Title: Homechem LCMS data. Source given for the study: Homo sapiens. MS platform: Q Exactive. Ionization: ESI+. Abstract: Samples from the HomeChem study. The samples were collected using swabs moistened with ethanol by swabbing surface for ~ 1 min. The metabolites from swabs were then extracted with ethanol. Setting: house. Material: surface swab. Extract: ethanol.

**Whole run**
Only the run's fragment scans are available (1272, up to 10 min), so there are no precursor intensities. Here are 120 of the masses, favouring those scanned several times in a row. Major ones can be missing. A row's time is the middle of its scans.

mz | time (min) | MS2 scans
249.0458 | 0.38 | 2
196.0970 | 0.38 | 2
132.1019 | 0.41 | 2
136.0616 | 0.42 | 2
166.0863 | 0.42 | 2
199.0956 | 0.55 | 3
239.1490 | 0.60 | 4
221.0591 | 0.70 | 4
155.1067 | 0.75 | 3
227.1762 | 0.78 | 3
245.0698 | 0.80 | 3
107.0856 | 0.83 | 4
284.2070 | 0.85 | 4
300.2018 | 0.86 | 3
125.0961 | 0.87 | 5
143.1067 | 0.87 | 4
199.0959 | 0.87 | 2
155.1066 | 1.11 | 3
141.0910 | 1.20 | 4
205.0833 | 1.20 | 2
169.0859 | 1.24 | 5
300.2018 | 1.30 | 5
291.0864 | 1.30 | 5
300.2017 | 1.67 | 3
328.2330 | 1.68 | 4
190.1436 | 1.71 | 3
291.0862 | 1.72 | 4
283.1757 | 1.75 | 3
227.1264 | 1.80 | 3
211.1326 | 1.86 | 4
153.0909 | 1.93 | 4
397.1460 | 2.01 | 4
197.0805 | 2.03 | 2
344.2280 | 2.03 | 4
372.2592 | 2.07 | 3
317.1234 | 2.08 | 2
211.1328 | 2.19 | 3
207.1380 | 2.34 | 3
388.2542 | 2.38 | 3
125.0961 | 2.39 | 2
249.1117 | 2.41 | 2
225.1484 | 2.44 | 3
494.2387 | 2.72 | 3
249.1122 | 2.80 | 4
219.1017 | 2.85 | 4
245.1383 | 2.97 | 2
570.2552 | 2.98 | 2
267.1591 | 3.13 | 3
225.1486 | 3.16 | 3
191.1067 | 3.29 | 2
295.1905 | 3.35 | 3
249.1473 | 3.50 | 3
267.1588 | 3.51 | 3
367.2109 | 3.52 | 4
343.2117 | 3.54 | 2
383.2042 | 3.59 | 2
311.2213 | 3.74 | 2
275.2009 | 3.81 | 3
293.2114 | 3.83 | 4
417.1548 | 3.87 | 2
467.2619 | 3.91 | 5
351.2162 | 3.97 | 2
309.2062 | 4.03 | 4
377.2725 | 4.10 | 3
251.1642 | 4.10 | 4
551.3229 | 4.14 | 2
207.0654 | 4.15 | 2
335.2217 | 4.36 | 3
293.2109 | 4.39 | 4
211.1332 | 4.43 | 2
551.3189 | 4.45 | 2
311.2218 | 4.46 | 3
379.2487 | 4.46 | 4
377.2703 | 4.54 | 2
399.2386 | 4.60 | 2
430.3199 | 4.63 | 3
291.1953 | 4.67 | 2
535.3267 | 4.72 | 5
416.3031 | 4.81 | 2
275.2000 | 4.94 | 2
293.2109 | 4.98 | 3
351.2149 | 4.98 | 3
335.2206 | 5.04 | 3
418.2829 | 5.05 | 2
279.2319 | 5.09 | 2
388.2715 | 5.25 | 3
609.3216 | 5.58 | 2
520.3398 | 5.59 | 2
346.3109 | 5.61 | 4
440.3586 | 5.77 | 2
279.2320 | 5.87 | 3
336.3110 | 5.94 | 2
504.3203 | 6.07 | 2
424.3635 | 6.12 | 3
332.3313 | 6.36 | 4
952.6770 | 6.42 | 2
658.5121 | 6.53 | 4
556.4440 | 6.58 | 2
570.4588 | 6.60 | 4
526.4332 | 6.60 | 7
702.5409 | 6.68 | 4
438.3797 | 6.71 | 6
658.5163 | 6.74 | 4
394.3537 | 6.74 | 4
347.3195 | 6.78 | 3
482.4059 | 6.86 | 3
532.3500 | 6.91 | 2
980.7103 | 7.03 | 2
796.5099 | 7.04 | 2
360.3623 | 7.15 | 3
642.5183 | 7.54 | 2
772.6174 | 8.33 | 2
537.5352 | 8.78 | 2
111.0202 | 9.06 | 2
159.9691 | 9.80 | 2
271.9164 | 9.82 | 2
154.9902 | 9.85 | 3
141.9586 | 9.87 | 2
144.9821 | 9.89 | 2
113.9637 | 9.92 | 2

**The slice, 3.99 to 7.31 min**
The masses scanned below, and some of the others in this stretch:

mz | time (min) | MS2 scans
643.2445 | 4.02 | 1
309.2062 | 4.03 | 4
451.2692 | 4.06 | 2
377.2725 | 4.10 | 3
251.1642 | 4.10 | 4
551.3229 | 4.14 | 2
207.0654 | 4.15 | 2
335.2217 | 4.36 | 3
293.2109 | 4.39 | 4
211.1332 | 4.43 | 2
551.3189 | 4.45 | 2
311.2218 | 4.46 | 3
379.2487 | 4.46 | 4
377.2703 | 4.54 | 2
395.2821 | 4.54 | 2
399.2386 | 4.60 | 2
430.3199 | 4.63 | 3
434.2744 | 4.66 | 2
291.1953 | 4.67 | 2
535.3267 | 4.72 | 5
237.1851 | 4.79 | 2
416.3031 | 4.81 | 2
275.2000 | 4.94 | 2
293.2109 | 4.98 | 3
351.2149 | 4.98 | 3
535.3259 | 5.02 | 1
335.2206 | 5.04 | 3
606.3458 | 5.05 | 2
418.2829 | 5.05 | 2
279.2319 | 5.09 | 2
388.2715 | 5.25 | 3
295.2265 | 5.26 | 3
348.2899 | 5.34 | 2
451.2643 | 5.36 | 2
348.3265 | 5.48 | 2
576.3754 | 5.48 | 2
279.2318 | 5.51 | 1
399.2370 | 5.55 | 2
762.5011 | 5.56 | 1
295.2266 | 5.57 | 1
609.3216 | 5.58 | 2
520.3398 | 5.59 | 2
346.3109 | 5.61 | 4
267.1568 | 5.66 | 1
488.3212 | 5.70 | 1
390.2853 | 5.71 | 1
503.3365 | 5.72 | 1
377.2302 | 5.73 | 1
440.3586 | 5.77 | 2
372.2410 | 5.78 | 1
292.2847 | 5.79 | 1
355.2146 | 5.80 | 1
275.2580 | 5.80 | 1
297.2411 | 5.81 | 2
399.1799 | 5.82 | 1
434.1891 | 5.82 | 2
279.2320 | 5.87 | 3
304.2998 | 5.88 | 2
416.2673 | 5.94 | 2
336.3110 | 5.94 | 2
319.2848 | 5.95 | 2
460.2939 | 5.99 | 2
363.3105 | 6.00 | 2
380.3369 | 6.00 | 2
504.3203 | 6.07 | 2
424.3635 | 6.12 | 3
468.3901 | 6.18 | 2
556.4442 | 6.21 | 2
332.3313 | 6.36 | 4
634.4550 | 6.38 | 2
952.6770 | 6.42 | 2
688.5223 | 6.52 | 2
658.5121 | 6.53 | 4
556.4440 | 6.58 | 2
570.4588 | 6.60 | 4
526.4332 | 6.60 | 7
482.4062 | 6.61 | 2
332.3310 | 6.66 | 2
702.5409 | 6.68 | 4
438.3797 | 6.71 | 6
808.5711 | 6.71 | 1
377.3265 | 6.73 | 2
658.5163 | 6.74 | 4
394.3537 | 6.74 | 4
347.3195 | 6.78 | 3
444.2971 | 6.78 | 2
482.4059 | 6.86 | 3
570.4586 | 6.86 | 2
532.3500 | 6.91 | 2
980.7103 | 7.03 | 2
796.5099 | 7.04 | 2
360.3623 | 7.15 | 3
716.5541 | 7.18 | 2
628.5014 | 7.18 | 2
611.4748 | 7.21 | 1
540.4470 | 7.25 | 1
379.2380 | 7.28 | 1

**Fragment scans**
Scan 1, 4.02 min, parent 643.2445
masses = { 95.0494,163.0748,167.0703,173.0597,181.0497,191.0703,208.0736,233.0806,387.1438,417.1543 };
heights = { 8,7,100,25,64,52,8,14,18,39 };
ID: Fragments with one fitting formula: 95.0494 C6H7O+. Formula: undetermined. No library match.

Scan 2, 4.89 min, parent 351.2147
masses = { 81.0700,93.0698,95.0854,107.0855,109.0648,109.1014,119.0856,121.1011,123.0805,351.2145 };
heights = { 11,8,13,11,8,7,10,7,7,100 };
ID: Tentative composition C18H32NaO5+. (p = 0.58).
Peaks:
- m/z 81.0700 C6H9+
- m/z 93.0698 C7H9+
- m/z 95.0854 C7H11+
- m/z 107.0855 C8H11+
- m/z 109.0648 C7H9O+
- m/z 109.1014 C8H13+
- m/z 119.0856 C9H11+
- m/z 121.1011 C9H13+
- m/z 123.0805 C8H11O+
- m/z 351.2145 precursor

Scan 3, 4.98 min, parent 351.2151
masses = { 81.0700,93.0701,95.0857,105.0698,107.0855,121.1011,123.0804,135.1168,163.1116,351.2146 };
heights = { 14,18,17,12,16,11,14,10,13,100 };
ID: Tentative composition C18H32NaO5+. (p = 0.58).
Peaks:
- m/z 81.0700 C6H9+
- m/z 93.0701 C7H9+
- m/z 95.0857 C7H11+
- m/z 105.0698 C8H9+
- m/z 107.0855 C8H11+
- m/z 121.1011 C9H13+
- m/z 123.0804 C8H11O+
- m/z 135.1168 C10H15+
- m/z 163.1116 C11H15O+
- m/z 351.2146 precursor

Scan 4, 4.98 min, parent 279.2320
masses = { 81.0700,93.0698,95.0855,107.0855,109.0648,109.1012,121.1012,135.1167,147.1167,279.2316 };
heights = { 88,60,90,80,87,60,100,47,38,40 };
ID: Composition C18H31O2+; not identified further. A better scan would help confirm this. (p = 0.98).
Peaks:
- m/z 81.0700 C6H9+
- m/z 93.0698 C7H9+
- m/z 95.0855 C7H11+
- m/z 107.0855 C8H11+
- m/z 109.0648 C7H9O+
- m/z 109.1012 C8H13+
- m/z 121.1012 C9H13+
- m/z 135.1167 C10H15+
- m/z 147.1167 C11H15+
- m/z 279.2316 precursor

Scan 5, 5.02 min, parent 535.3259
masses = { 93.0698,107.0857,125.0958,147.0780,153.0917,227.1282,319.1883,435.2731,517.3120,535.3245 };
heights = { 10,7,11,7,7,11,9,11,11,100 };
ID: Tentative composition C30H47O8+. A better scan would help confirm this. (p = 0.83).
Peaks:
- m/z 93.0698 C7H9+
- m/z 107.0857 C8H11+
- m/z 125.0958 C8H13O+
- m/z 153.0917 C9H13O2+
- m/z 227.1282 C12H19O4+
- m/z 435.2731 C25H39O6+
- m/z 535.3245 precursor
Candidates for C30H46O8 [M+H]+, with the chance of each:
- Cucurbitacin H, CC1(C)C(=O)C(O)CC2C1=CCC1C2(C)C(=O)CC2(C)C(C(C)(O)C(=O)CC(O)C(C)(C)O)C(O)CC12C 10%
- CC(C)(O)C(O)CC(=O)C(C)(O)C1C(O)CC2(C)C3CC=C4C(CC(=O)C(O)C4(C)C)C3(C)C(=O)CC12C 8%
- not listed 82%

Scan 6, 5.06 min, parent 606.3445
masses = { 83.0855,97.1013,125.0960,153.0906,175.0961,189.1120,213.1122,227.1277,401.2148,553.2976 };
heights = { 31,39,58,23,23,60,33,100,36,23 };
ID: Fragments with one fitting formula: 125.0960 C8H13O+, 97.1013 C7H13+, 83.0855 C6H11+. Formula: undetermined. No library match.

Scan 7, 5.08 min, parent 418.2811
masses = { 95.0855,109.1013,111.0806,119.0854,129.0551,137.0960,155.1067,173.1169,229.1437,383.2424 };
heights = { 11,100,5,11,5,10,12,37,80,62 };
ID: Tentative composition C21H40NO7+. (p = 0.56).
Peaks:
- m/z 95.0855 C7H11+
- m/z 109.1013 C8H13+
- m/z 111.0806 C7H11O+
- m/z 119.0854 C9H11+
- m/z 129.0551 C6H9O3+
- m/z 137.0960 C9H13O+
- m/z 155.1067 C9H15O2+
- m/z 173.1169 C9H17O3+
- m/z 229.1437 C12H21O4+
- m/z 383.2424 C21H35O6+ (loss of H2O + NH3)

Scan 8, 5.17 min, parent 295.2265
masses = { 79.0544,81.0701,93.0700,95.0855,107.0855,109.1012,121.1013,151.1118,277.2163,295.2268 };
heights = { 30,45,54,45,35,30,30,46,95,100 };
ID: Likely formula C18H30O3 ([M+H]+, ion C18H31O3+). (p = 0.94). Class: Fatty Acyls.
Peaks:
- m/z 79.0544 C6H7+
- m/z 81.0701 C6H9+
- m/z 93.0700 C7H9+
- m/z 95.0855 C7H11+
- m/z 107.0855 C8H11+
- m/z 109.1012 C8H13+
- m/z 121.1013 C9H13+
- m/z 151.1118 C10H15O+
- m/z 277.2163 C18H29O2+ (loss of H2O)
- m/z 295.2268 precursor

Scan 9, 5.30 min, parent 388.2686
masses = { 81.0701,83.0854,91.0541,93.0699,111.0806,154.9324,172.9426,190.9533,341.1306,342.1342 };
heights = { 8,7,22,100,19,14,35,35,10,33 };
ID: Likely formula C20H34O6 ([M+NH4]+, ion C20H38NO6+). (p = 0.71).
Peaks:
- m/z 81.0701 C6H9+
- m/z 83.0854 C6H11+
- m/z 91.0541 C7H7+
- m/z 93.0699 C7H9+
- m/z 111.0806 C7H11O+

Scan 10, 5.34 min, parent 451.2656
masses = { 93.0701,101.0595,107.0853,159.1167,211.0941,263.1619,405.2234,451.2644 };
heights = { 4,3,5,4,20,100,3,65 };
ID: Tentative formulas, best first: C23H40NaO7+, score 0.11. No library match.

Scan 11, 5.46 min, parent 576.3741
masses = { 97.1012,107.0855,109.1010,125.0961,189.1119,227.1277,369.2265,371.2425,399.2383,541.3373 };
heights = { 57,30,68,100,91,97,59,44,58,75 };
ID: Tentative composition C29H54NO10+.
Peaks:
- m/z 97.1012 C7H13+
- m/z 107.0855 C8H11+
- m/z 109.1010 C8H13+
- m/z 125.0961 C8H13O+
- m/z 189.1119 C9H17O4+
- m/z 227.1277 C12H19O4+
- m/z 369.2265 C20H33O6+
- m/z 371.2425 C20H35O6+
- m/z 399.2383 C21H35O7+
- m/z 541.3373 C29H49O9+ (loss of H2O + NH3)

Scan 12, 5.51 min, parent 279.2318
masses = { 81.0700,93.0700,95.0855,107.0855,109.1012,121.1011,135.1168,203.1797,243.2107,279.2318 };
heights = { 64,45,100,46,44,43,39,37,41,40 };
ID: Composition C18H31O2+; not identified further. A better scan would help confirm this. (p = 0.98).
Peaks:
- m/z 81.0700 C6H9+
- m/z 93.0700 C7H9+
- m/z 95.0855 C7H11+
- m/z 107.0855 C8H11+
- m/z 109.1012 C8H13+
- m/z 121.1011 C9H13+
- m/z 135.1168 C10H15+
- m/z 203.1797 C15H23+ (loss of C3H8O2)
- m/z 243.2107 C18H27+ (loss of 2 H2O)
- m/z 279.2318 precursor

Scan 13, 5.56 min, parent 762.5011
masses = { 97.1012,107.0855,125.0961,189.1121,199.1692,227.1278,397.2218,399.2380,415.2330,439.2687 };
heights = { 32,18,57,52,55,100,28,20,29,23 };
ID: Likely formula C39H68O13 ([M+NH4]+, ion C39H72NO13+). (p = 0.74).
Peaks:
- m/z 97.1012 C7H13+
- m/z 107.0855 C8H11+
- m/z 125.0961 C8H13O+
- m/z 189.1121 C9H17O4+
- m/z 199.1692 C12H23O2+
- m/z 227.1278 C12H19O4+
- m/z 397.2218 C21H33O7+
- m/z 399.2380 C21H35O7+
- m/z 415.2330 C21H35O8+
- m/z 439.2687 C24H39O7+

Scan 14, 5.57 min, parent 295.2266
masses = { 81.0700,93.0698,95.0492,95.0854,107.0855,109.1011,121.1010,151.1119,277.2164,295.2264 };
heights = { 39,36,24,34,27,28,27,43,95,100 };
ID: Likely formula C18H30O3 ([M+H]+, ion C18H31O3+). (p = 0.95). Class: Fatty Acyls.
Peaks:
- m/z 81.0700 C6H9+
- m/z 93.0698 C7H9+
- m/z 95.0492 C6H7O+
- m/z 95.0854 C7H11+
- m/z 107.0855 C8H11+
- m/z 109.1011 C8H13+
- m/z 121.1010 C9H13+
- m/z 151.1119 C10H15O+
- m/z 277.2164 C18H29O2+ (loss of H2O)
- m/z 295.2264 precursor

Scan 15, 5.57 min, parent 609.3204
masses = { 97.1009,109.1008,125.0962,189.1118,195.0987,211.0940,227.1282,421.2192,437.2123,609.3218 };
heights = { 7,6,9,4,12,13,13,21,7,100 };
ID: Fragments with one fitting formula: 125.0962 C8H13O+, 109.1008 C8H13+, 97.1009 C7H13+. Formula: undetermined. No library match.

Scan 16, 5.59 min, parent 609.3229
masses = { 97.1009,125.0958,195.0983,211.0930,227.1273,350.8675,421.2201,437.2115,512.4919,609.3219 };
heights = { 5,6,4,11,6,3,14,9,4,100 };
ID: Likely formula C30H50O11 ([M+Na]+, ion C30H50NaO11+). Another ion of the same compound would help confirm this. (p = 0.71).
Peaks:
- m/z 97.1009 C7H13+
- m/z 125.0958 C8H13O+
- m/z 195.0983 C9H16NaO3+
- m/z 227.1273 C12H19O4+
- m/z 421.2201 C21H34NaO7+
- m/z 609.3219 precursor

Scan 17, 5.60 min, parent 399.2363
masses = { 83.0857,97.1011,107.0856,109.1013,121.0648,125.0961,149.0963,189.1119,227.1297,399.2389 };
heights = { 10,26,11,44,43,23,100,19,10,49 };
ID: Tentative composition C21H35O7+. May be an in-source fragment. (p = 0.68).
Peaks:
- m/z 83.0857 C6H11+
- m/z 97.1011 C7H13+
- m/z 107.0856 C8H11+
- m/z 109.1013 C8H13+
- m/z 121.0648 C8H9O+
- m/z 125.0961 C8H13O+
- m/z 149.0963 C10H13O+
- m/z 189.1119 C9H17O4+
- m/z 399.2389 precursor

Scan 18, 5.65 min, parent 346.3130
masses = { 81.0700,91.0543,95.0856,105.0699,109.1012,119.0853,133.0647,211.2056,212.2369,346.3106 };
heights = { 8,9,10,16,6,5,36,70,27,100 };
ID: Fragments with one fitting formula: 119.0853 C9H11+, 109.1012 C8H13+, 105.0699 C8H9+, 95.0856 C7H11+, 91.0543 C7H7+, 81.0700 C6H9+. Tentative formulas, best first: C20H44NOS+, score 0.10. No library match.

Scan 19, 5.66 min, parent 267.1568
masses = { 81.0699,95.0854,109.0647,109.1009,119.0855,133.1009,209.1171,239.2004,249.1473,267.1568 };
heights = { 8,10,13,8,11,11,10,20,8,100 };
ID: Likely formula C13H24O4 ([M+Na]+, ion C13H24NaO4+). Another ion of the same compound would help confirm this. (p = 0.92).
Peaks:
- m/z 81.0699 C6H9+
- m/z 95.0854 C7H11+
- m/z 109.0647 C7H9O+
- m/z 109.1009 C8H13+
- m/z 119.0855 C9H11+
- m/z 133.1009 C10H13+
- m/z 267.1568 precursor

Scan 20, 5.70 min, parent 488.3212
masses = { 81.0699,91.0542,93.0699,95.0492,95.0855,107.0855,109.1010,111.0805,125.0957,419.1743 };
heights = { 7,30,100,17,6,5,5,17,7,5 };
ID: Tentative formulas, best first: C25H46NO8+, score 0.77. Assuming C25H46NO8+: assigned product ions: 125.0957 C8H13O+, 111.0805 C7H11O+, 109.1010 C8H13+, 107.0855 C8H11+, 95.0855 C7H11+, 95.0492 C6H7O+, 93.0699 C7H9+, 91.0542 C7H7+, 81.0699 C6H9+. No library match.

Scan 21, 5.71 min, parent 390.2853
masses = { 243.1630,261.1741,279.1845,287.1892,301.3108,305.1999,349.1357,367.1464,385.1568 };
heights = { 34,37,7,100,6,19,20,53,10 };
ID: Tentative composition C20H40NO6+. A better scan would help confirm this. Some main peaks are unassigned, so the spectrum may be mixed.

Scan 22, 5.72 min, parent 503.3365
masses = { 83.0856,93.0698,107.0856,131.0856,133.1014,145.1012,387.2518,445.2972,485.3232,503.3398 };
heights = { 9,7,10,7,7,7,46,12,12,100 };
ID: Composition C30H47O6+; not identified further. A better scan would help confirm this. (p = 0.95).
Peaks:
- m/z 83.0856 C6H11+
- m/z 93.0698 C7H9+
- m/z 107.0856 C8H11+
- m/z 131.0856 C10H11+
- m/z 133.1014 C10H13+
- m/z 145.1012 C11H13+
- m/z 387.2518 C24H35O4+
- m/z 503.3398 precursor

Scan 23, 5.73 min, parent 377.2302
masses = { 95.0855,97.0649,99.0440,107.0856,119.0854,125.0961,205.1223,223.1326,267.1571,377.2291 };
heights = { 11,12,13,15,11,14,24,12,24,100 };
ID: Composition C20H34NaO5+; not identified further. Another ion of the same compound would help confirm this. (p = 0.91).
Peaks:
- m/z 95.0855 C7H11+
- m/z 97.0649 C6H9O+
- m/z 99.0440 C5H7O2+
- m/z 107.0856 C8H11+
- m/z 119.0854 C9H11+
- m/z 125.0961 C8H13O+
- m/z 205.1223 C13H17O2+
- m/z 223.1326 C13H19O3+
- m/z 267.1571 C13H24NaO4+
- m/z 377.2291 precursor

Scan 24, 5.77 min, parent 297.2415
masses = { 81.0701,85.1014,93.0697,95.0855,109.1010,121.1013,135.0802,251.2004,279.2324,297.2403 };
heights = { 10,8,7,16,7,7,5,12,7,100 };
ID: C18H32O3, [M+H]+: FA 18:2;O or an isomer (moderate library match). Compound class: fatty acid.
Peaks:
- m/z 81.0701 C6H9+
- m/z 85.1014 C6H13+
- m/z 93.0697 C7H9+
- m/z 95.0855 C7H11+
- m/z 109.1010 C8H13+
- m/z 121.1013 C9H13+
- m/z 135.0802 C9H11O+
- m/z 279.2324 C18H31O2+ (loss of H2O)
- m/z 297.2403 precursor

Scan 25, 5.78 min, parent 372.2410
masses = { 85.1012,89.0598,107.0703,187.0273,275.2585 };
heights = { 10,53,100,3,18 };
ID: Likely 2-(2-dodecoxyethoxy)ethyl hydrogen sulfate, CCCCCCCCCCCCOCCOCCOS(=O)(=O)O or a close isomer (C16H34O6S, [M+NH4]+). (p = 0.74). Class: Organic sulfuric acids and derivatives.
Peaks:
- m/z 85.1012 C6H13+
- m/z 89.0598 C4H9O2+
- m/z 107.0703 C4H11O3+
- m/z 275.2585 C16H35O3+ (loss of H3NO3S)

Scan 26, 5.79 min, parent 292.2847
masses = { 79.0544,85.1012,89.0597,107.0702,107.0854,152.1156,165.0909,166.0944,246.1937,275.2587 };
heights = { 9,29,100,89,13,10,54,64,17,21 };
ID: Tentatively 2-(2-dodecoxyethoxy)ethanol, CCCCCCCCCCCCOCCOCCO or a related isomer (C16H34O3, [M+NH4]+). (p = 0.50).
Peaks:
- m/z 79.0544 C6H7+
- m/z 85.1012 C6H13+
- m/z 107.0702 C4H11O3+
- m/z 107.0854 C8H11+
- m/z 275.2587 C16H35O3+ (loss of NH3)
Candidates for C16H34O3 [M+NH4]+, with the chance of each:
- 2-(2-dodecoxyethoxy)ethanol, CCCCCCCCCCCCOCCOCCO 41%
- not listed 59%

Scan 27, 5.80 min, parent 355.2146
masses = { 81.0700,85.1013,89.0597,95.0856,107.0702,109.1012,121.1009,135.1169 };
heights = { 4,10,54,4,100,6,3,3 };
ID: Elutes with scan 25, and the two masses fit one molecule, C16H34O6S, as [M+NH4]+ there and [M+H]+ here. Tentatively 2-(2-dodecoxyethoxy)ethyl hydrogen sulfate, CCCCCCCCCCCCOCCOCCOS(=O)(=O)O or a related isomer (C16H34O6S, [M+H]+). (p = 0.55).
Peaks:
- m/z 81.0700 C6H9+
- m/z 85.1013 C6H13+
- m/z 89.0597 C4H9O2+
- m/z 95.0856 C7H11+
- m/z 107.0702 C4H11O3+
- m/z 109.1012 C8H13+

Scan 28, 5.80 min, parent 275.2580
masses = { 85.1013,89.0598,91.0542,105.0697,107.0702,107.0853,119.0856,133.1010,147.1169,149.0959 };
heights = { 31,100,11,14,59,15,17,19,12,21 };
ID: Elutes with scan 26, and the two masses fit one molecule, C16H34O3, as [M+NH4]+ there and [M+H]+ here. Tentatively 2-(2-dodecoxyethoxy)ethanol, CCCCCCCCCCCCOCCOCCO or a related isomer (C16H34O3, [M+H]+). (p = 0.51).
Peaks:
- m/z 85.1013 C6H13+
- m/z 107.0702 C4H11O3+
- m/z 107.0853 C8H11+
Candidates for C16H34O3 [M+H]+, with the chance of each:
- 2-(2-dodecoxyethoxy)ethanol, CCCCCCCCCCCCOCCOCCO 41%
- not listed 59%

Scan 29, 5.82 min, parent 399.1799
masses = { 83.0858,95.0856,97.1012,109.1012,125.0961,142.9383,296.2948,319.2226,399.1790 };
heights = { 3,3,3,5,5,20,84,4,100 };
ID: Comes out with scan 25, and together they fit one molecule, C16H34O6S, as [M+NH4]+ there and [M+2Na-H]+ here. From this scan alone: Fragments with one fitting formula: 125.0961 C8H13O+, 109.1012 C8H13+. Formula: undetermined. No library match.

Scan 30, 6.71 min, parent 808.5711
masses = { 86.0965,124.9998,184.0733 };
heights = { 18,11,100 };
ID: Likely formula C42H82NO11P ([M+H]+, ion C42H83NO11P+). (p = 0.88). Class: Glycerophospholipids.
Peaks:
- m/z 86.0965 C5H12N+
- m/z 124.9998 C2H6O4P+
- m/z 184.0733 C5H15NO4P+

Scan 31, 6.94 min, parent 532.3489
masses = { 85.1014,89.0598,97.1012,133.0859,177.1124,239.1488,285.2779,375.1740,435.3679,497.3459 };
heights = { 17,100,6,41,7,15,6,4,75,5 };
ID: Tentatively CCCCCCCCCCCCCCOCCOCCOCCOCCOCCOS(=O)(=O)O or a related isomer (C24H50O9S, [M+NH4]+). (p = 0.57). Class: Organic sulfuric acids and derivatives.
Peaks:
- m/z 85.1014 C6H13+
- m/z 89.0598 C4H9O2+
- m/z 97.1012 C7H13+
- m/z 133.0859 C6H13O3+
- m/z 177.1124 C8H17O4+
- m/z 239.1488 C10H23O6+
- m/z 285.2779 C18H37O2+
- m/z 435.3679 C24H51O6+ (loss of H3NO3S)

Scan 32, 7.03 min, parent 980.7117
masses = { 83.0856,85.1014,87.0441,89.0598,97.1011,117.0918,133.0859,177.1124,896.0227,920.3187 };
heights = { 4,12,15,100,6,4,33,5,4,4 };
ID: Likely formula C48H98O18 ([M+NH4]+, ion C48H102NO18+). (p = 0.78). Class: Organooxygen compounds.
Peaks:
- m/z 83.0856 C6H11+
- m/z 85.1014 C6H13+
- m/z 87.0441 C4H7O2+
- m/z 89.0598 C4H9O2+
- m/z 97.1011 C7H13+
- m/z 133.0859 C6H13O3+
- m/z 177.1124 C8H17O4+
Candidates for C48H98O18 [M+NH4]+, with the chance of each:
- CCCCCCCCCCOCC(C)OCC(C)OCC(C)OCC(C)OCCOCCOCCOCCOCCOCCOCCOCCOCCOCCOCCOCCOCCO (in silico) 12%
- not listed 88%

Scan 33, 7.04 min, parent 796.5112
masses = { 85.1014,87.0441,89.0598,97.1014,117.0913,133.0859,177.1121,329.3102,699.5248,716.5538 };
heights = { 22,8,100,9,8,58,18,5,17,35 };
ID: Tentatively CCCCCCCCCCCCCCOCCOCCOCCOCCOCCOCCOCCOCCOCCOCCOCCOS(=O)(=O)O or a related isomer (C36H74O15S, [M+NH4]+). (p = 0.56).
Peaks:
- m/z 85.1014 C6H13+
- m/z 87.0441 C4H7O2+
- m/z 89.0598 C4H9O2+
- m/z 97.1014 C7H13+
- m/z 117.0913 C6H13O2+
- m/z 133.0859 C6H13O3+
- m/z 177.1121 C8H17O4+
- m/z 699.5248 C36H75O12+ (loss of H3NO3S)

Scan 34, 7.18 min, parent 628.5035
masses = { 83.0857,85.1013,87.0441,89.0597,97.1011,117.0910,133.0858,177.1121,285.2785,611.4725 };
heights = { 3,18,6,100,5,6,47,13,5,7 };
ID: Fragments with one fitting formula: 133.0858 C6H13O3+, 117.0910 C6H13O2+, 97.1011 C7H13+, 89.0597 C4H9O2+, 87.0441 C4H7O2+, 85.1013 C6H13+. Commonly read as 133.0858 (polyethylene glycol unit), 89.0597 (polyethylene glycol unit), though other structures fit. Formula: undetermined. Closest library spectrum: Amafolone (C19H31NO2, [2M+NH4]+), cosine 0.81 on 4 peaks; too weak to name it.

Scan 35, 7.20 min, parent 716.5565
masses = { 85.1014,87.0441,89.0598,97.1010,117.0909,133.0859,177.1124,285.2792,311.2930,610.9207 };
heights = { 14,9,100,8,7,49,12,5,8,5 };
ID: Fragments with one fitting formula: 133.0859 C6H13O3+, 117.0909 C6H13O2+, 97.1010 C7H13+, 89.0598 C4H9O2+, 87.0441 C4H7O2+, 85.1014 C6H13+. Commonly read as 133.0859 (polyethylene glycol unit), 89.0598 (polyethylene glycol unit), though other structures fit. Formula: undetermined. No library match.

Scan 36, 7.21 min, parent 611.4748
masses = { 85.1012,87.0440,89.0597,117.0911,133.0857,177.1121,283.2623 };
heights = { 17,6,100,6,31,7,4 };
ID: Composition C32H67O10+; not identified further. (p = 0.94).
Peaks:
- m/z 85.1012 C6H13+
- m/z 87.0440 C4H7O2+
- m/z 89.0597 C4H9O2+
- m/z 117.0911 C6H13O2+
- m/z 133.0857 C6H13O3+
- m/z 177.1121 C8H17O4+
- m/z 283.2623 C18H35O2+

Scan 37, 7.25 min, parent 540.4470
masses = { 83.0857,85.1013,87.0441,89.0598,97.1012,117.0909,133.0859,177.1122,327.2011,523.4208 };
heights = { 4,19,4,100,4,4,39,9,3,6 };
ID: Tentatively CCCCCCCCCCCCCCOCCOCCOCCOCCOCCOCCOCCO or a related isomer (C28H58O8, [M+NH4]+). (p = 0.52). Class: Organooxygen compounds.
Peaks:
- m/z 83.0857 C6H11+
- m/z 85.1013 C6H13+
- m/z 87.0441 C4H7O2+
- m/z 523.4208 C28H59O8+ (loss of NH3)

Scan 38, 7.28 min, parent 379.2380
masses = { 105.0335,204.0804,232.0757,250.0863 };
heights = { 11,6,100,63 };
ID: Level 3: C24H27NO2 | [M+NH4]+ | Octocrylene or isomer | CCCCC(CC)COC(=O)C(C#N)=C(c1ccccc1)c1ccccc1. Belongs to Benzenoids / Benzene and substituted derivatives.
Peaks:
- m/z 105.0335 C7H5O+
- m/z 204.0804 C15H10N+
- m/z 250.0863 C16H12NO2+

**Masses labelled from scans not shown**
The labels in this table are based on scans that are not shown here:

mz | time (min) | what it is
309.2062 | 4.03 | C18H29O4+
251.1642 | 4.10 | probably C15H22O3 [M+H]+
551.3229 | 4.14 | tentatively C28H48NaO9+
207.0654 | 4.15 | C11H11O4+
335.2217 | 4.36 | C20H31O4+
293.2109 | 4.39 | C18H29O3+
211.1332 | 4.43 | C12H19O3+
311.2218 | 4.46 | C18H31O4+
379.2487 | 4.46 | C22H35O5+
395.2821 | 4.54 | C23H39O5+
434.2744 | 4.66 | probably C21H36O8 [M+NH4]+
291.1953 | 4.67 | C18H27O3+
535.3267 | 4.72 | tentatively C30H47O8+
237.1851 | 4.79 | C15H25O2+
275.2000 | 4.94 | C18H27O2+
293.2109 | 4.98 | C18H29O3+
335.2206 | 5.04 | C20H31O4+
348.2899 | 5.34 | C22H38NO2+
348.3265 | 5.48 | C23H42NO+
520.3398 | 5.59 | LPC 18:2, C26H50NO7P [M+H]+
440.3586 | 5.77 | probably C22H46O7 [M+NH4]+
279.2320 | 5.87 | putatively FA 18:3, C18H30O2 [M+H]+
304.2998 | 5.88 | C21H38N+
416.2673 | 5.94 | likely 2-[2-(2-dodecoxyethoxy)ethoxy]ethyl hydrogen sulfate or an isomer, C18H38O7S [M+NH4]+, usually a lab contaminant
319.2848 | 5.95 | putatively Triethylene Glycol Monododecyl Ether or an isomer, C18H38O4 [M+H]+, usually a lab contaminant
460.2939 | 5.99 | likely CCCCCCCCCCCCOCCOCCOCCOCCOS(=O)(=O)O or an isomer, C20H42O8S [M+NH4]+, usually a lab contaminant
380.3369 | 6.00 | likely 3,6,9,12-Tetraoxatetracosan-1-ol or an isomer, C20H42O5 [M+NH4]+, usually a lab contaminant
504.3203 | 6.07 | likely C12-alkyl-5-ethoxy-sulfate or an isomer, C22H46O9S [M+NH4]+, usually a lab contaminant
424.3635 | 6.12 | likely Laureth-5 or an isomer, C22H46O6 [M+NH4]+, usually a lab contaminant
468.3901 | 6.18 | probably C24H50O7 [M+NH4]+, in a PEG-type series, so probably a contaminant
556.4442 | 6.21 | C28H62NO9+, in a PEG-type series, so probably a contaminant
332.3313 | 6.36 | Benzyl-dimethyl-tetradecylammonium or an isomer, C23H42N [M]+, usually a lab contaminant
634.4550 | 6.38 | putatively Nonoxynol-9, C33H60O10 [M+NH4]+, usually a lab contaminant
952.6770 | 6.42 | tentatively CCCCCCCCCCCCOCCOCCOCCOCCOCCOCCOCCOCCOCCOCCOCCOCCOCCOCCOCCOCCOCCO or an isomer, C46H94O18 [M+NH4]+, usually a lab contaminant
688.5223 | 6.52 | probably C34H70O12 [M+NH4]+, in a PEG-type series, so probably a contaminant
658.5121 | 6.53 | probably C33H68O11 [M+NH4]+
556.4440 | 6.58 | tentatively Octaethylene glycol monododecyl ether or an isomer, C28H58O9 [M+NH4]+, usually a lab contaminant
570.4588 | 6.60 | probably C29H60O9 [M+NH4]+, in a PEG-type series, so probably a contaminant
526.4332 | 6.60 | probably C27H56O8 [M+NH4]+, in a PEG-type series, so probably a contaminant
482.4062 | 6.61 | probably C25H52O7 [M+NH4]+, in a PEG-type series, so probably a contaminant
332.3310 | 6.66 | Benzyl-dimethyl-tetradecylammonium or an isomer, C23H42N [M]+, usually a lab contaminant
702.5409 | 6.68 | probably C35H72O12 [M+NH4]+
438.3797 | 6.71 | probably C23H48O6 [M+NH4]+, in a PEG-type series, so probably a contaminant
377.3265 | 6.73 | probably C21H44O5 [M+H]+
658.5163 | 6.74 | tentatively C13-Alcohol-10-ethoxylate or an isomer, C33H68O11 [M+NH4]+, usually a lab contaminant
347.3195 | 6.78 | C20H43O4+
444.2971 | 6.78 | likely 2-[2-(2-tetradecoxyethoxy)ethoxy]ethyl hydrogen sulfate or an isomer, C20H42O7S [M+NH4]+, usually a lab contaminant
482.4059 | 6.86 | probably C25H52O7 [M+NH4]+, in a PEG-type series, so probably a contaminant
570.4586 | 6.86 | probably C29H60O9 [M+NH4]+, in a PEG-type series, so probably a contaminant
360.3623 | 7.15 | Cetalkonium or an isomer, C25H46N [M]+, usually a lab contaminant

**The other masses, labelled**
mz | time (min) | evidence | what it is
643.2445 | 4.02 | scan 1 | not assigned
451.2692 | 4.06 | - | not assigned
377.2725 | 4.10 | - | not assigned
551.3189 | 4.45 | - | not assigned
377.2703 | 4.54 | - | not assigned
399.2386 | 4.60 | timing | probably [M+H-H2O]+ of the molecule that gives 434.2744 (C21H36O8)
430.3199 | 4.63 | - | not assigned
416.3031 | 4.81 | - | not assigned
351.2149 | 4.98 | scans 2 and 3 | tentatively C18H32NaO5+
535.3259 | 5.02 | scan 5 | tentatively C30H47O8+
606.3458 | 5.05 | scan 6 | not assigned
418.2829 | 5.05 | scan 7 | tentatively C21H40NO7+
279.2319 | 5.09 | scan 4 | probably C18H31O2+
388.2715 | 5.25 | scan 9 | probably C20H34O6 [M+NH4]+
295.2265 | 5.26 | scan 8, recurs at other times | probably C18H30O3 [M+H]+ (perhaps background, or a peak's tail)
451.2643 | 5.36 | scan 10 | not assigned
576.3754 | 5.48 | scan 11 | tentatively C29H54NO10+
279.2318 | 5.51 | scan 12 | probably C18H31O2+
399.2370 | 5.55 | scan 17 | tentatively C21H35O7+
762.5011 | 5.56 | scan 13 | probably C39H68O13 [M+NH4]+
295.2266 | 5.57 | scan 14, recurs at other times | probably C18H30O3 [M+H]+ (perhaps background, or a peak's tail)
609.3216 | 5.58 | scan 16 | probably C30H50O11 [M+Na]+
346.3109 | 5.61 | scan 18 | not assigned
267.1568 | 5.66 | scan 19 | probably C13H24O4 [M+Na]+
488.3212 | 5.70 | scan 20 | not assigned
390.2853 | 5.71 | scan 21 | tentatively C20H40NO6+ (the spectrum may be mixed)
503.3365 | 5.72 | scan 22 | probably C30H47O6+
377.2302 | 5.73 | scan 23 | probably C20H34NaO5+
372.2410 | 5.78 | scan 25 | likely 2-(2-dodecoxyethoxy)ethyl hydrogen sulfate or an isomer, C16H34O6S [M+NH4]+, usually a lab contaminant
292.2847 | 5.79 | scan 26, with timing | probably [M+NH4]+ of the molecule that gives 275.2580 (tentatively 2-(2-dodecoxyethoxy)ethanol or an isomer), usually a lab contaminant
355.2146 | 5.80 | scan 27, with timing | probably [M+H]+ of the molecule that gives 372.2410 (likely 2-(2-dodecoxyethoxy)ethyl hydrogen sulfate or an isomer), usually a lab contaminant
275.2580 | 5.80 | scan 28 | tentatively 2-(2-dodecoxyethoxy)ethanol or an isomer, C16H34O3 [M+H]+, usually a lab contaminant
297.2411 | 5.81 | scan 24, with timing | tentatively FA 18:2;O or an isomer, C18H32O3 [M+H]+, though it may just be [M+Na]+ of the molecule that gives 275.2580 (tentatively 2-(2-dodecoxyethoxy)ethanol or an isomer), usually a lab contaminant
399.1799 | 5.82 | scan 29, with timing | probably [M+2Na-H]+ of the molecule that gives 372.2410 (likely 2-(2-dodecoxyethoxy)ethyl hydrogen sulfate or an isomer), usually a lab contaminant
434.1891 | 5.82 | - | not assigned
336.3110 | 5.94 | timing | probably [M+NH4]+ of the molecule that gives 319.2848 (putatively Triethylene Glycol Monododecyl Ether or an isomer), usually a lab contaminant
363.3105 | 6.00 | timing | probably [M+H]+ of the molecule that gives 380.3369 (likely 3,6,9,12-Tetraoxatetracosan-1-ol or an isomer), usually a lab contaminant
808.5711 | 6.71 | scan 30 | probably C42H82NO11P [M+H]+
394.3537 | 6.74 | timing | probably [M+NH4]+ of the molecule that gives 377.3265 (C21H44O5)
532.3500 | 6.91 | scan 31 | tentatively CCCCCCCCCCCCCCOCCOCCOCCOCCOCCOS(=O)(=O)O or an isomer, C24H50O9S [M+NH4]+, usually a lab contaminant
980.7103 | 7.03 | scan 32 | probably C48H98O18 [M+NH4]+, in a PEG-type series, so probably a contaminant
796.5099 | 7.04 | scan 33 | tentatively CCCCCCCCCCCCCCOCCOCCOCCOCCOCCOCCOCCOCCOCCOCCOCCOS(=O)(=O)O or an isomer, C36H74O15S [M+NH4]+, usually a lab contaminant
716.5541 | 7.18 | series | probably an ethoxylated polymer, in a series with steps of C2H4O
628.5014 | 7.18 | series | probably an ethoxylated polymer, in a series with steps of C2H4O
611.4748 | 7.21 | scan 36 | C32H67O10+, in a PEG-type series, so probably a contaminant
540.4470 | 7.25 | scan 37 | tentatively CCCCCCCCCCCCCCOCCOCCOCCOCCOCCOCCOCCO or an isomer, C28H58O8 [M+NH4]+, usually a lab contaminant
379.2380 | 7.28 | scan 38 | tentatively Octocrylene or an isomer, C24H27NO2 [M+NH4]+, usually a lab contaminant

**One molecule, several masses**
- At 4.66 min, 2 masses probably come from one molecule, C21H36O8: 434.2744 [M+NH4]+ and 399.2386 [M+H-H2O]+.
- At 5.78 min, 3 masses probably come from one molecule, likely 2-(2-dodecoxyethoxy)ethyl hydrogen sulfate or an isomer (C16H34O6S), usually a lab contaminant: 372.2410 [M+NH4]+, 355.2146 [M+H]+ and 399.1799 [M+2Na-H]+.
- At 5.80 min, 2 masses probably come from one molecule, tentatively 2-(2-dodecoxyethoxy)ethanol or an isomer (C16H34O3), usually a lab contaminant: 275.2580 [M+H]+ and 292.2847 [M+NH4]+.
- At 5.95 min, 2 masses probably come from one molecule, putatively Triethylene Glycol Monododecyl Ether or an isomer (C18H38O4), usually a lab contaminant: 319.2848 [M+H]+ and 336.3110 [M+NH4]+.
- At 6.00 min, 2 masses probably come from one molecule, likely 3,6,9,12-Tetraoxatetracosan-1-ol or an isomer (C20H42O5), usually a lab contaminant: 380.3369 [M+NH4]+ and 363.3105 [M+H]+.
- At 6.73 min, 2 masses probably come from one molecule, C21H44O5: 377.3265 [M+H]+ and 394.3537 [M+NH4]+.